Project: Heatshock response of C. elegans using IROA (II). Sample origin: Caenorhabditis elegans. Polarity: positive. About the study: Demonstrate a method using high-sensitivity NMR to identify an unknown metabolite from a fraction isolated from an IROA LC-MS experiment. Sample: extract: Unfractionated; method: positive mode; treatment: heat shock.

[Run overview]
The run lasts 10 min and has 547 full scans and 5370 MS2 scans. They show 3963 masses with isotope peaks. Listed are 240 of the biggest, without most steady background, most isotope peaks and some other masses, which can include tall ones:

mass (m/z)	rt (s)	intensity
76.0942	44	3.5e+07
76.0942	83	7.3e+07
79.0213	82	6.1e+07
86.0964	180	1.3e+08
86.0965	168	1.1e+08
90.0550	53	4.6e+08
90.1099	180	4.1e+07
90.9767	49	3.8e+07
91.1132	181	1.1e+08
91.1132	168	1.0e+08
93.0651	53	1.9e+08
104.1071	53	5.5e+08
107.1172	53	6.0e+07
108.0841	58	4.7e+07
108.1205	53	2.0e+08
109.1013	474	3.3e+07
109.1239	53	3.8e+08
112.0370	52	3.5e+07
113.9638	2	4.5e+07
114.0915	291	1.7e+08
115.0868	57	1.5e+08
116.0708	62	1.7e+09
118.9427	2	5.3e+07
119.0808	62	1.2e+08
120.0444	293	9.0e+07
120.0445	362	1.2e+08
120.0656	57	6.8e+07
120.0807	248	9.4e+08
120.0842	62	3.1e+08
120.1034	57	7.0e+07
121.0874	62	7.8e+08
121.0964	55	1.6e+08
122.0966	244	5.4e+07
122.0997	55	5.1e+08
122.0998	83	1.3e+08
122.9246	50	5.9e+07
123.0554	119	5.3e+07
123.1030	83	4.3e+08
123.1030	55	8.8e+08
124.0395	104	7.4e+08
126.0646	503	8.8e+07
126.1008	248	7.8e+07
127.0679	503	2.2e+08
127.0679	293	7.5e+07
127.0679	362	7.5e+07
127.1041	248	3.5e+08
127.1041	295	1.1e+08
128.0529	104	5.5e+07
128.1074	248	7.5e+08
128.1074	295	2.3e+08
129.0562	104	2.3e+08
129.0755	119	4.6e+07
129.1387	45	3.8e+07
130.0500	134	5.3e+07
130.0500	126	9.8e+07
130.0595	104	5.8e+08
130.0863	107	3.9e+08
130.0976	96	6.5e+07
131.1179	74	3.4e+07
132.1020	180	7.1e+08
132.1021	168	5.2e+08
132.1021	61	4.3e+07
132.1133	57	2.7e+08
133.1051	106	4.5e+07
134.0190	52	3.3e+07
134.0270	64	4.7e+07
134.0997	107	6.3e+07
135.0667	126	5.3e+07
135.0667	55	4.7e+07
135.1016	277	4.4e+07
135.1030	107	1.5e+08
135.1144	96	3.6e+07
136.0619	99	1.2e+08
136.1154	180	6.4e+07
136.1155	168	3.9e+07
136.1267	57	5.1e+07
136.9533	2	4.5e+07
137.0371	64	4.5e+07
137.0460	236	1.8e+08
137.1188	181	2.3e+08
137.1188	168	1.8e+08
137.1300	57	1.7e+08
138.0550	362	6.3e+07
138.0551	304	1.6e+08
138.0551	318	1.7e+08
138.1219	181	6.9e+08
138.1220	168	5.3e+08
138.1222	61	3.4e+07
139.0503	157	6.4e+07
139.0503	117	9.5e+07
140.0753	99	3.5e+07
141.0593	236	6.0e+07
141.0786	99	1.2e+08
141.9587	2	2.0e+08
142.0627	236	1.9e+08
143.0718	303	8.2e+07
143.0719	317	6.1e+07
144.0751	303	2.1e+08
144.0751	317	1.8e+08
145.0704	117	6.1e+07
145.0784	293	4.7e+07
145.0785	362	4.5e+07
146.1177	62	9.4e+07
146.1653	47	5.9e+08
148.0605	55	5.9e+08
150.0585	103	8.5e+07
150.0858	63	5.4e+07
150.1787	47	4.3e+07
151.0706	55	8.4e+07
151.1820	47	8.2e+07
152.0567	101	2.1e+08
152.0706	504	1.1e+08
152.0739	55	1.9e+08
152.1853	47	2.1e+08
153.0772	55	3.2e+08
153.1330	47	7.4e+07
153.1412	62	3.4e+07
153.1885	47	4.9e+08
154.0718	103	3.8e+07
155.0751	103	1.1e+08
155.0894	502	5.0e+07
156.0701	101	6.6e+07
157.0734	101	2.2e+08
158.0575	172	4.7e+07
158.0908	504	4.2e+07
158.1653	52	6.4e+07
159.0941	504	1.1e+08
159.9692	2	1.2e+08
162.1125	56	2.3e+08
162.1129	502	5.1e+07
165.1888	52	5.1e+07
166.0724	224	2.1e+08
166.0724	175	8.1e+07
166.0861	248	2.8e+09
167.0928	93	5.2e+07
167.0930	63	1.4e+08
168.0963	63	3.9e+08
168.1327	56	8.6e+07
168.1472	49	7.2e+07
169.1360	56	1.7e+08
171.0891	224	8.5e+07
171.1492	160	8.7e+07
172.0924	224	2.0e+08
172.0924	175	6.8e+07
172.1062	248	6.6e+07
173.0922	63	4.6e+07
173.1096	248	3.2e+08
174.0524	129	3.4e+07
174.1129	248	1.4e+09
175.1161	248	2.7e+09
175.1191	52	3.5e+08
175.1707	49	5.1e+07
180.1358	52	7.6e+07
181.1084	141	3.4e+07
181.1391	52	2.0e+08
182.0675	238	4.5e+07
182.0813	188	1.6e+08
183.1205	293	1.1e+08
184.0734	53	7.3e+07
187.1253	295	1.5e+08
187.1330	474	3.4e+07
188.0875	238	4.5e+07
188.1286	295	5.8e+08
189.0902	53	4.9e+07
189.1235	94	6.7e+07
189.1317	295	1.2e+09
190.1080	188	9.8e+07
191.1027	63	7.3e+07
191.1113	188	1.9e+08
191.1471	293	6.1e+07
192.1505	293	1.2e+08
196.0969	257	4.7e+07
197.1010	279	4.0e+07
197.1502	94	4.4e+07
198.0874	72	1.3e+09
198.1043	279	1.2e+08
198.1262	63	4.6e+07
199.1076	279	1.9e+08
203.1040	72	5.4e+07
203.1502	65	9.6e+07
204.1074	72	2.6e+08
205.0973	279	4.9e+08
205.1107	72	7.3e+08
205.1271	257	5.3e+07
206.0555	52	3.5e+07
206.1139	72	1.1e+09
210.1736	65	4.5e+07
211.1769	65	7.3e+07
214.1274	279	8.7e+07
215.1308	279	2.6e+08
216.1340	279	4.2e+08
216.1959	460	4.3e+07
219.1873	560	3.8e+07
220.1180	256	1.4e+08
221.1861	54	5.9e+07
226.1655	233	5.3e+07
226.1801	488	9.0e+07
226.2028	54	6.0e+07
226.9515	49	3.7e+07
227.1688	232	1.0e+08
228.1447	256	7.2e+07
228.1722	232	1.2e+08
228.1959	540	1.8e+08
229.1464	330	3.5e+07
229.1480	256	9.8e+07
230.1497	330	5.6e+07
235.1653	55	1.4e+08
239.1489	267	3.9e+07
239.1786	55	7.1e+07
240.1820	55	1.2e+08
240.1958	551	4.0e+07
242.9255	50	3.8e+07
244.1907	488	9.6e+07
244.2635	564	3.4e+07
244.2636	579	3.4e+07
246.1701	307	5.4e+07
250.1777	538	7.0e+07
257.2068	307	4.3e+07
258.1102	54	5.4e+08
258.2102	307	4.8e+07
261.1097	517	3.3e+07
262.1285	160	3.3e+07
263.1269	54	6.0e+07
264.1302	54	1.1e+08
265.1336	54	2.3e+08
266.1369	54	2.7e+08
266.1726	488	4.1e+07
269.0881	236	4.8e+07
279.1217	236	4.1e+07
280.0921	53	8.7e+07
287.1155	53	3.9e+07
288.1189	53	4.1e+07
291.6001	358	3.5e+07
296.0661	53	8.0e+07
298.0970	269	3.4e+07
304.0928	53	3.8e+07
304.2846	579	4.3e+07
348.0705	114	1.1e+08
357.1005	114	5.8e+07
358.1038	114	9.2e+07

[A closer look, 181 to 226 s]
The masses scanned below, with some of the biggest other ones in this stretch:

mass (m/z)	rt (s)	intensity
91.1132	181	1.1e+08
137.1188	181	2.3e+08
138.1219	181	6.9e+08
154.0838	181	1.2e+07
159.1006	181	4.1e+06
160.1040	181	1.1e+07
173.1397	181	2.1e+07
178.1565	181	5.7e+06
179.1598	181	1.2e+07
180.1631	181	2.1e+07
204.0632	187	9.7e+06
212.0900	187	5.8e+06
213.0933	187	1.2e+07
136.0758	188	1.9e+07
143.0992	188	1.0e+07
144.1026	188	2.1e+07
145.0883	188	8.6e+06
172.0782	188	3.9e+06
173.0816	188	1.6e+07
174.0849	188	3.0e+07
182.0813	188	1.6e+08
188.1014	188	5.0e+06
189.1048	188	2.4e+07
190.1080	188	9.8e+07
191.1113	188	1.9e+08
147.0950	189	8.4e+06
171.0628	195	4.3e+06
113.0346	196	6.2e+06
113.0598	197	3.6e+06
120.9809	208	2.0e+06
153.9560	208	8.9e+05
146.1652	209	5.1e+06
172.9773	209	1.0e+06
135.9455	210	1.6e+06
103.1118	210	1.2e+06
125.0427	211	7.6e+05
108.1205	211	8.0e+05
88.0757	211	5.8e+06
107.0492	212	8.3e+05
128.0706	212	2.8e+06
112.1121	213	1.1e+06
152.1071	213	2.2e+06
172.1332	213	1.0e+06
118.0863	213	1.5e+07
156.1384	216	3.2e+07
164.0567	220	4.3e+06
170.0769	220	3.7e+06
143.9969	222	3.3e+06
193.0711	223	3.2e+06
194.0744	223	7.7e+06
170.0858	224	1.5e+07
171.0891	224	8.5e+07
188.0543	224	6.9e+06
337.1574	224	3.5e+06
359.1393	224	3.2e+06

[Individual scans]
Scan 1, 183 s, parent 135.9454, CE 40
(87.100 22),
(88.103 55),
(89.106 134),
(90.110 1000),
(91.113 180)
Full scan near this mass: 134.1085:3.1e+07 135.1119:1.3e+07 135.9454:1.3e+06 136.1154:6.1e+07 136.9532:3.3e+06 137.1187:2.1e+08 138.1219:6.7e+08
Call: Reads as iron adduct ion (FeCH4O4+). A better scan would help confirm this. The spectrum may be mixed.

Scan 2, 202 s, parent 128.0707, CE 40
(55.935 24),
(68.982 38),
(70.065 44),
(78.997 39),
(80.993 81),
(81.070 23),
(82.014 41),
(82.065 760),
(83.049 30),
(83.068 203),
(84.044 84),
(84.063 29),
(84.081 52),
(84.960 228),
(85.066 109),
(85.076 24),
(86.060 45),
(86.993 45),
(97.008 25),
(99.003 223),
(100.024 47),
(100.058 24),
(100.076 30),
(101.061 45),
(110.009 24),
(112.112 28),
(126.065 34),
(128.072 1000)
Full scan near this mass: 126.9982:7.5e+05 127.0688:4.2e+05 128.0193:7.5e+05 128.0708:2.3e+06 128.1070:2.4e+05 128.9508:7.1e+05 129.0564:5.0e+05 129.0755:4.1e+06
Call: Mass differences fit CH2O2 to 82.065. Low-mass fragments fit 86.060 C4H8NO+, 84.081 C5H10N+, 84.044 C4H6NO+, 82.065 C5H8N+, 70.065 C4H8N+. Formula: undetermined. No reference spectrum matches.

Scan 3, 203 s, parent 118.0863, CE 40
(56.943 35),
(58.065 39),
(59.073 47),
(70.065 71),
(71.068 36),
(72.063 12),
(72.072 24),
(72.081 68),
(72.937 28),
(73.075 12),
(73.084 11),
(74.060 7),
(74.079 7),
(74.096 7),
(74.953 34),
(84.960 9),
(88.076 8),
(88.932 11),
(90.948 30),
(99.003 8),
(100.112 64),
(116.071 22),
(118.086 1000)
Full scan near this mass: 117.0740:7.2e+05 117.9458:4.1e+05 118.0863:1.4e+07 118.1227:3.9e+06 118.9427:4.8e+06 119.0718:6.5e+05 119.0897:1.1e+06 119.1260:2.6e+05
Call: Ion formula C5H12NO2+; adduct and structure open.

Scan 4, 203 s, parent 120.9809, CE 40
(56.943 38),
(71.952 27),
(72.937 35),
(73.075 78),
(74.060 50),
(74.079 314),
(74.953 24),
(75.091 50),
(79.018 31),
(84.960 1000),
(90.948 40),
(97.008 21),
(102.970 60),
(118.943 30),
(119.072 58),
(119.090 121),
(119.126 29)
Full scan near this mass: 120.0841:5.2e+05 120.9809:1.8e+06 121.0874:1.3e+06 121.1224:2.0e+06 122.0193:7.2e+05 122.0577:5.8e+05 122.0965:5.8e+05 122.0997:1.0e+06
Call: Mass differences fit 2 H2O to 84.960. Formula: undetermined. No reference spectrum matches. The spectrum may be mixed.

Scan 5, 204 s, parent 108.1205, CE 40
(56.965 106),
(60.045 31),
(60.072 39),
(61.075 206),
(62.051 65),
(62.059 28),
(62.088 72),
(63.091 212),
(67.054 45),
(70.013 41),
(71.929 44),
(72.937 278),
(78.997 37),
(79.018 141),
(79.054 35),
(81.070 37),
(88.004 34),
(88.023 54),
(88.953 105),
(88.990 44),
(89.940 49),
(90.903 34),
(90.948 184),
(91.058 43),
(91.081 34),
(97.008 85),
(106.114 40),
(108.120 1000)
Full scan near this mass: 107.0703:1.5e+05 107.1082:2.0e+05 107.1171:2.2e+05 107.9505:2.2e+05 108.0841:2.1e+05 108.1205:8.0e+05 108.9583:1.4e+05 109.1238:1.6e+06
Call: Formula: undetermined. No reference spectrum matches.

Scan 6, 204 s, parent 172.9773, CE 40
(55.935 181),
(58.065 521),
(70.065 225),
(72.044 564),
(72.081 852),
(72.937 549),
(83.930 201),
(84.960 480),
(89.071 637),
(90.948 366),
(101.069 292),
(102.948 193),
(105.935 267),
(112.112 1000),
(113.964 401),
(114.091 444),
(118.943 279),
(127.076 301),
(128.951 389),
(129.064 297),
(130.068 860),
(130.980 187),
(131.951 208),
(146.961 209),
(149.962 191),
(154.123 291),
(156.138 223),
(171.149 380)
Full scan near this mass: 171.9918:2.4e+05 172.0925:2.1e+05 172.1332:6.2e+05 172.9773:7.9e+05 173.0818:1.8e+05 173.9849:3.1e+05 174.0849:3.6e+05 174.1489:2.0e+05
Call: Formula: undetermined. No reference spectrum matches. The spectrum may be mixed.

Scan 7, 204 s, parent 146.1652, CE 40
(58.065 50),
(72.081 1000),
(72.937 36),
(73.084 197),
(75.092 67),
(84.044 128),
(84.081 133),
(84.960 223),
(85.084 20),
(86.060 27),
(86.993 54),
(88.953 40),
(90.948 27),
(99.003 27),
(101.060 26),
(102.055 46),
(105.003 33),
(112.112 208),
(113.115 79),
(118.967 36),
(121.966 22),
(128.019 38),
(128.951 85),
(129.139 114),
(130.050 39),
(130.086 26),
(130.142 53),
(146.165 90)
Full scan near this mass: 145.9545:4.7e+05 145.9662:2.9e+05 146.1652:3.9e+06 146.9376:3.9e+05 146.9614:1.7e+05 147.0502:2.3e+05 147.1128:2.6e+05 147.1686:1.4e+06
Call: Mass differences fit NH3 to 129.139. Low-mass fragments fit 129.139 C7H17N2+, 75.092 C3H11N2+, 72.081 C4H10N+. Formula: undetermined. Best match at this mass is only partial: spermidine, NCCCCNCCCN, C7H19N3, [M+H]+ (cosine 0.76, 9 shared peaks).

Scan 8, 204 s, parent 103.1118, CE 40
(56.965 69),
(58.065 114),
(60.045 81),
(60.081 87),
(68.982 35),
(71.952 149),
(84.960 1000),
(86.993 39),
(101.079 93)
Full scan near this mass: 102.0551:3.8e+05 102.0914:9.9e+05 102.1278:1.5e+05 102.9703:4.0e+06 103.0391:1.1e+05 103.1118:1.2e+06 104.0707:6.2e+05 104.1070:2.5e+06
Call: Ion C6H15O+, likely [M+H]+ of C6H14O; structure open. Much of the strong signal is not assigned to this ion. The spectrum may be mixed.

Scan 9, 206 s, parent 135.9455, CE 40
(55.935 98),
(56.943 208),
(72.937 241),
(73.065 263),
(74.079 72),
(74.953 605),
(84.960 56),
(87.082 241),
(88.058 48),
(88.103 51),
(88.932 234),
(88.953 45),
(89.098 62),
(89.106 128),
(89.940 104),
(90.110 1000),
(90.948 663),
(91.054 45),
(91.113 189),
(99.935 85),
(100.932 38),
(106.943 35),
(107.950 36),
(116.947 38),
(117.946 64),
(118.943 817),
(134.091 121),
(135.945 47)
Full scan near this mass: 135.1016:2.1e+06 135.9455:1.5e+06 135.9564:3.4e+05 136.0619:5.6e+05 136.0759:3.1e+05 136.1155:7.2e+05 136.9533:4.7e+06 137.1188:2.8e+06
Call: Reads as iron adduct ion (FeCH4O4+). The spectrum may be mixed.

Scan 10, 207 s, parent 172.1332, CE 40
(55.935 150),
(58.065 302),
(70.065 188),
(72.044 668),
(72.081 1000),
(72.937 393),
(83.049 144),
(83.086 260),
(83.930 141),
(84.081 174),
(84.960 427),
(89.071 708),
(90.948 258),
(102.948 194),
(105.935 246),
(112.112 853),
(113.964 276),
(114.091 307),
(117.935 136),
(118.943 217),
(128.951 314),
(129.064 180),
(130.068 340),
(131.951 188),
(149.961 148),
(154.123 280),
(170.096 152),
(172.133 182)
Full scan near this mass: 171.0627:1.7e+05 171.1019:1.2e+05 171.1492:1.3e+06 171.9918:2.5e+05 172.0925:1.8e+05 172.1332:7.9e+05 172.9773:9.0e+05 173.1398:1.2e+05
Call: Best ion formula, uncertain: C9H18NO2+.

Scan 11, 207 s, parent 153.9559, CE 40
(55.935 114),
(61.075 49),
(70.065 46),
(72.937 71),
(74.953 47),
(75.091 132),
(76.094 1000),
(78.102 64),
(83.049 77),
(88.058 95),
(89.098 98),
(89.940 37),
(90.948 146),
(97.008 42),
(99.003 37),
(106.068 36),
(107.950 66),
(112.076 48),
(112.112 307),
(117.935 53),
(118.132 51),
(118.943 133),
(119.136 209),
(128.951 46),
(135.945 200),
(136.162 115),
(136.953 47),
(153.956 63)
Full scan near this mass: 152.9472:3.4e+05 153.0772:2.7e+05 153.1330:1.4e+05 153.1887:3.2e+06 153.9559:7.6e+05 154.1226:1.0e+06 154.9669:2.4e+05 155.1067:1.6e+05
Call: Formula: undetermined. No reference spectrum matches. The spectrum may be mixed.

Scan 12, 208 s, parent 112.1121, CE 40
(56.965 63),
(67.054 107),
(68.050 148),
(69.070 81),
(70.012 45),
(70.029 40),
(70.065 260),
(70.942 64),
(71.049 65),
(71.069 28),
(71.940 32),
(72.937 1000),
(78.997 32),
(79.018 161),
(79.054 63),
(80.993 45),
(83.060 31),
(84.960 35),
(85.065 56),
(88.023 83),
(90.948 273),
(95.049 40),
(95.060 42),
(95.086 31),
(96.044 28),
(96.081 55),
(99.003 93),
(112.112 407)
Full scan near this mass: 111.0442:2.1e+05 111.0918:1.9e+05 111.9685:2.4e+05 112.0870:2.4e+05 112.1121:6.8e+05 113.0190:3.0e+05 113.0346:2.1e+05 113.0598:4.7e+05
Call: Ion formula C7H14N+; adduct and structure open. May be an in-source fragment. Much of the strong signal is not assigned to this ion. The spectrum may be mixed.

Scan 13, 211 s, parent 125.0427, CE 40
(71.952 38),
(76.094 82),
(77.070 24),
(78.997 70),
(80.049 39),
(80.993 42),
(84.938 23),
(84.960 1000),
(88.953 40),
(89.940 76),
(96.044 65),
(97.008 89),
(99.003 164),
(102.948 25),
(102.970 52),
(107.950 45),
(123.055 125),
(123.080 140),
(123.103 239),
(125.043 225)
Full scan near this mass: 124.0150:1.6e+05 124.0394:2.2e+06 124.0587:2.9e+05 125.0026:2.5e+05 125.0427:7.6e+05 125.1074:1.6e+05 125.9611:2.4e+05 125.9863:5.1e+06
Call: Formula: undetermined. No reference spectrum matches. The spectrum may be mixed.

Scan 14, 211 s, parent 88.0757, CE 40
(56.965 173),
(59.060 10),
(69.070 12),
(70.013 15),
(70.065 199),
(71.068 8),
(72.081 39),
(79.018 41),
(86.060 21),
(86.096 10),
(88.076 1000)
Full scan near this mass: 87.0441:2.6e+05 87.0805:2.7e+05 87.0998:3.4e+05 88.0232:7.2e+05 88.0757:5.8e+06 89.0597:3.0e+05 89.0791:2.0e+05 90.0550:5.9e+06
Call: Ion C4H10NO+, likely [M+H]+ of C4H9NO; structure open.

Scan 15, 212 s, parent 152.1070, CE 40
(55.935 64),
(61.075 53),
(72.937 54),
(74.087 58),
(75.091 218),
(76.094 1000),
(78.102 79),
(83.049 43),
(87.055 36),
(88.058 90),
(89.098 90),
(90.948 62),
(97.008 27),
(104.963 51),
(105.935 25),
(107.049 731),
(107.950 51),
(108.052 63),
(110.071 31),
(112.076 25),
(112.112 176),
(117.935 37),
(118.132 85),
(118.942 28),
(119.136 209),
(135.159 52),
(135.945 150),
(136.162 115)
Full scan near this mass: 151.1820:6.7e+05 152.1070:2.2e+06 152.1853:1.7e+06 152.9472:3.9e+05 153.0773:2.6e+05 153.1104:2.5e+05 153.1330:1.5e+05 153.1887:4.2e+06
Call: Best ion formula, uncertain: C9H14NO+. Much of the strong signal is not assigned to this ion. The spectrum may be mixed.

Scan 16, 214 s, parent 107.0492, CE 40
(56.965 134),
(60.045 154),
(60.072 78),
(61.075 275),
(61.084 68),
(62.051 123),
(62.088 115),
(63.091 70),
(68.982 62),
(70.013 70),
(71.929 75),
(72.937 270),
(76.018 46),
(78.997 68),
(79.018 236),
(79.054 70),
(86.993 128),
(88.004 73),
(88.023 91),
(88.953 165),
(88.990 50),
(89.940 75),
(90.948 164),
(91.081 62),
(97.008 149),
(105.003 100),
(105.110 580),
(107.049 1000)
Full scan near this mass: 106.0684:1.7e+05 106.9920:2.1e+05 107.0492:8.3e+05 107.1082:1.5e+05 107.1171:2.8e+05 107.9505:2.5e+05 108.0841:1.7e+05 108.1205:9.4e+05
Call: Best ion formula, uncertain: C7H7O+. May be an in-source fragment. Much of the strong signal is not assigned to this ion. The spectrum may be mixed.

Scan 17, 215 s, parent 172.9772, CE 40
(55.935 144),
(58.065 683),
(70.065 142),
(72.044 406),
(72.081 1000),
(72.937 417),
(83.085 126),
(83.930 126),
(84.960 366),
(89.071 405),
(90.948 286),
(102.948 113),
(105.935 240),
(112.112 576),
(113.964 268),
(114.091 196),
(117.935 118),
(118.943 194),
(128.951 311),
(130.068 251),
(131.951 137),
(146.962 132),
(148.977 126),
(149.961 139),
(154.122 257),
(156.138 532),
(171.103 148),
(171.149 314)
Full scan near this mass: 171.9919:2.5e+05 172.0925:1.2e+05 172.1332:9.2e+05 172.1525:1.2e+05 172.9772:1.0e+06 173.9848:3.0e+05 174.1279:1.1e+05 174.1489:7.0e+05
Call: Formula: undetermined. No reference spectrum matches.

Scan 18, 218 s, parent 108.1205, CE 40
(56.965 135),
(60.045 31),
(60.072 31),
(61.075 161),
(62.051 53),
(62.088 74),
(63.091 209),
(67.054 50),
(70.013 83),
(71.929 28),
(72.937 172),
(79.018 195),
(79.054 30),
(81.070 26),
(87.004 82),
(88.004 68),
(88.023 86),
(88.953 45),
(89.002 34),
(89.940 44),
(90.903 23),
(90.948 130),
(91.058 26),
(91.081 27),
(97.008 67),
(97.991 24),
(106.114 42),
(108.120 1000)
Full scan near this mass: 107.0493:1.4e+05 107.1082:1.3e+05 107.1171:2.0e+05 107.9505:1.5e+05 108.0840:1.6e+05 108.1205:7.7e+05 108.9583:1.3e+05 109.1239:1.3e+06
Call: Formula: undetermined. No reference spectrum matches.

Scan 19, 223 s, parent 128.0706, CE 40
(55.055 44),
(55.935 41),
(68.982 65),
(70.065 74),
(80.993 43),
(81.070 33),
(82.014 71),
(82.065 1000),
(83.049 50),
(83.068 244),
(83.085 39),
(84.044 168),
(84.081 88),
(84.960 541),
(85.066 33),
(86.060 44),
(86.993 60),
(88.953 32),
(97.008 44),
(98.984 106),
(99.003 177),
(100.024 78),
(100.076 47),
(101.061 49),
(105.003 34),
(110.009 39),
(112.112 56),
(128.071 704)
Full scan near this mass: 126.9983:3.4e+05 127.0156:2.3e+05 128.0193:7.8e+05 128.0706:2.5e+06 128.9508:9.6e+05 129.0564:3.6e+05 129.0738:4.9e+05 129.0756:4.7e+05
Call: Mass differences fit CH2O2 to 82.065. Low-mass fragments fit 84.081 C5H10N+, 84.044 C4H6NO+, 83.049 C5H7O+, 82.065 C5H8N+, 70.065 C4H8N+. Often a marker: 84.044 (glutamate or glutamine fragment); isomers are possible. Formula: undetermined. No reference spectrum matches.

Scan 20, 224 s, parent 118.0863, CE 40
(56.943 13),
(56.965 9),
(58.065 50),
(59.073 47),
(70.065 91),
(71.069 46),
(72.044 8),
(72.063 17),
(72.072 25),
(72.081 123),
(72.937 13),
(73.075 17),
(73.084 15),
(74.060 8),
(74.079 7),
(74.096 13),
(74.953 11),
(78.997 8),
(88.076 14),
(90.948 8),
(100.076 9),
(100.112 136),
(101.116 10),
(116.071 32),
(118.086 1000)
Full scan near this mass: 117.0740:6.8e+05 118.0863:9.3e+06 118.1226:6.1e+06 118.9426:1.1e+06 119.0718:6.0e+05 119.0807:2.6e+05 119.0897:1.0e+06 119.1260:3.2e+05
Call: Ion formula C5H12NO2+; adduct and structure open.
Assigned peaks: 58.065 = C3H8N+ (C2H4O2 lost); 70.065 = C4H8N+ (CH4O2 lost); 72.044 = C3H6NO+ (C2H6O lost); 72.081 = C4H10N+ (CH2O2 lost); 74.060 = C3H8NO+ (C2H4O lost); 74.096 = C4H12N+ (CO2 lost); 88.076 = C4H10NO+ (CH2O lost); 100.076 = C5H10NO+ (H2O lost); 118.086 = C5H12NO2+ precursor

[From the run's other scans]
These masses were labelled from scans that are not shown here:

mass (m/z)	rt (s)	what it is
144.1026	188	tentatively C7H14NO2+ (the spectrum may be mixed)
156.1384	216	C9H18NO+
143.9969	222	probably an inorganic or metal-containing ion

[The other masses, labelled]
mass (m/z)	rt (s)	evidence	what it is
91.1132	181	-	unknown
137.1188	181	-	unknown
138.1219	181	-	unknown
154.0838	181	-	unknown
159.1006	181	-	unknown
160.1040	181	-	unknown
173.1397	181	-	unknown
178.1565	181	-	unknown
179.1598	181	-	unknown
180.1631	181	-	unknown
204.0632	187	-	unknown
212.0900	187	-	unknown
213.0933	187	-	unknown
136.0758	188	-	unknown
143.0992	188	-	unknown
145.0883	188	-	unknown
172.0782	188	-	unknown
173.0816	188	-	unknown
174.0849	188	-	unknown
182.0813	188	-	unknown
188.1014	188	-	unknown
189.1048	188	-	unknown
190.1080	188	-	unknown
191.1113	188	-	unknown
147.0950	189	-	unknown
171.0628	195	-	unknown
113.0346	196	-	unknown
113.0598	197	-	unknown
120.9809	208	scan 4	unknown
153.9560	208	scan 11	unknown
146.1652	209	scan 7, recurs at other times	unknown (perhaps background, or a peak's tail)
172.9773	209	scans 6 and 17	unknown
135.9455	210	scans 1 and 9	probably an iron adduct ion
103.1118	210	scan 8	probably C6H14O [M+H]+ (the spectrum may be mixed)
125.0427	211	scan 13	unknown
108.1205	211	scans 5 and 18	unknown
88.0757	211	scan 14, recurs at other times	probably C4H9NO [M+H]+ (perhaps background, or a peak's tail)
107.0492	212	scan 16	tentatively C7H7O+ (the spectrum may be mixed)
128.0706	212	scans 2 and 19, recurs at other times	unknown (perhaps background, or a peak's tail)
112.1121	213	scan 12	probably C7H14N+ (the spectrum may be mixed)
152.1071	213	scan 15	tentatively C9H14NO+ (the spectrum may be mixed)
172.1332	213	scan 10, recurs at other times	tentatively C9H18NO2+ (perhaps background, or a peak's tail)
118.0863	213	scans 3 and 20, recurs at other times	probably C5H12NO2+ (perhaps background, or a peak's tail)
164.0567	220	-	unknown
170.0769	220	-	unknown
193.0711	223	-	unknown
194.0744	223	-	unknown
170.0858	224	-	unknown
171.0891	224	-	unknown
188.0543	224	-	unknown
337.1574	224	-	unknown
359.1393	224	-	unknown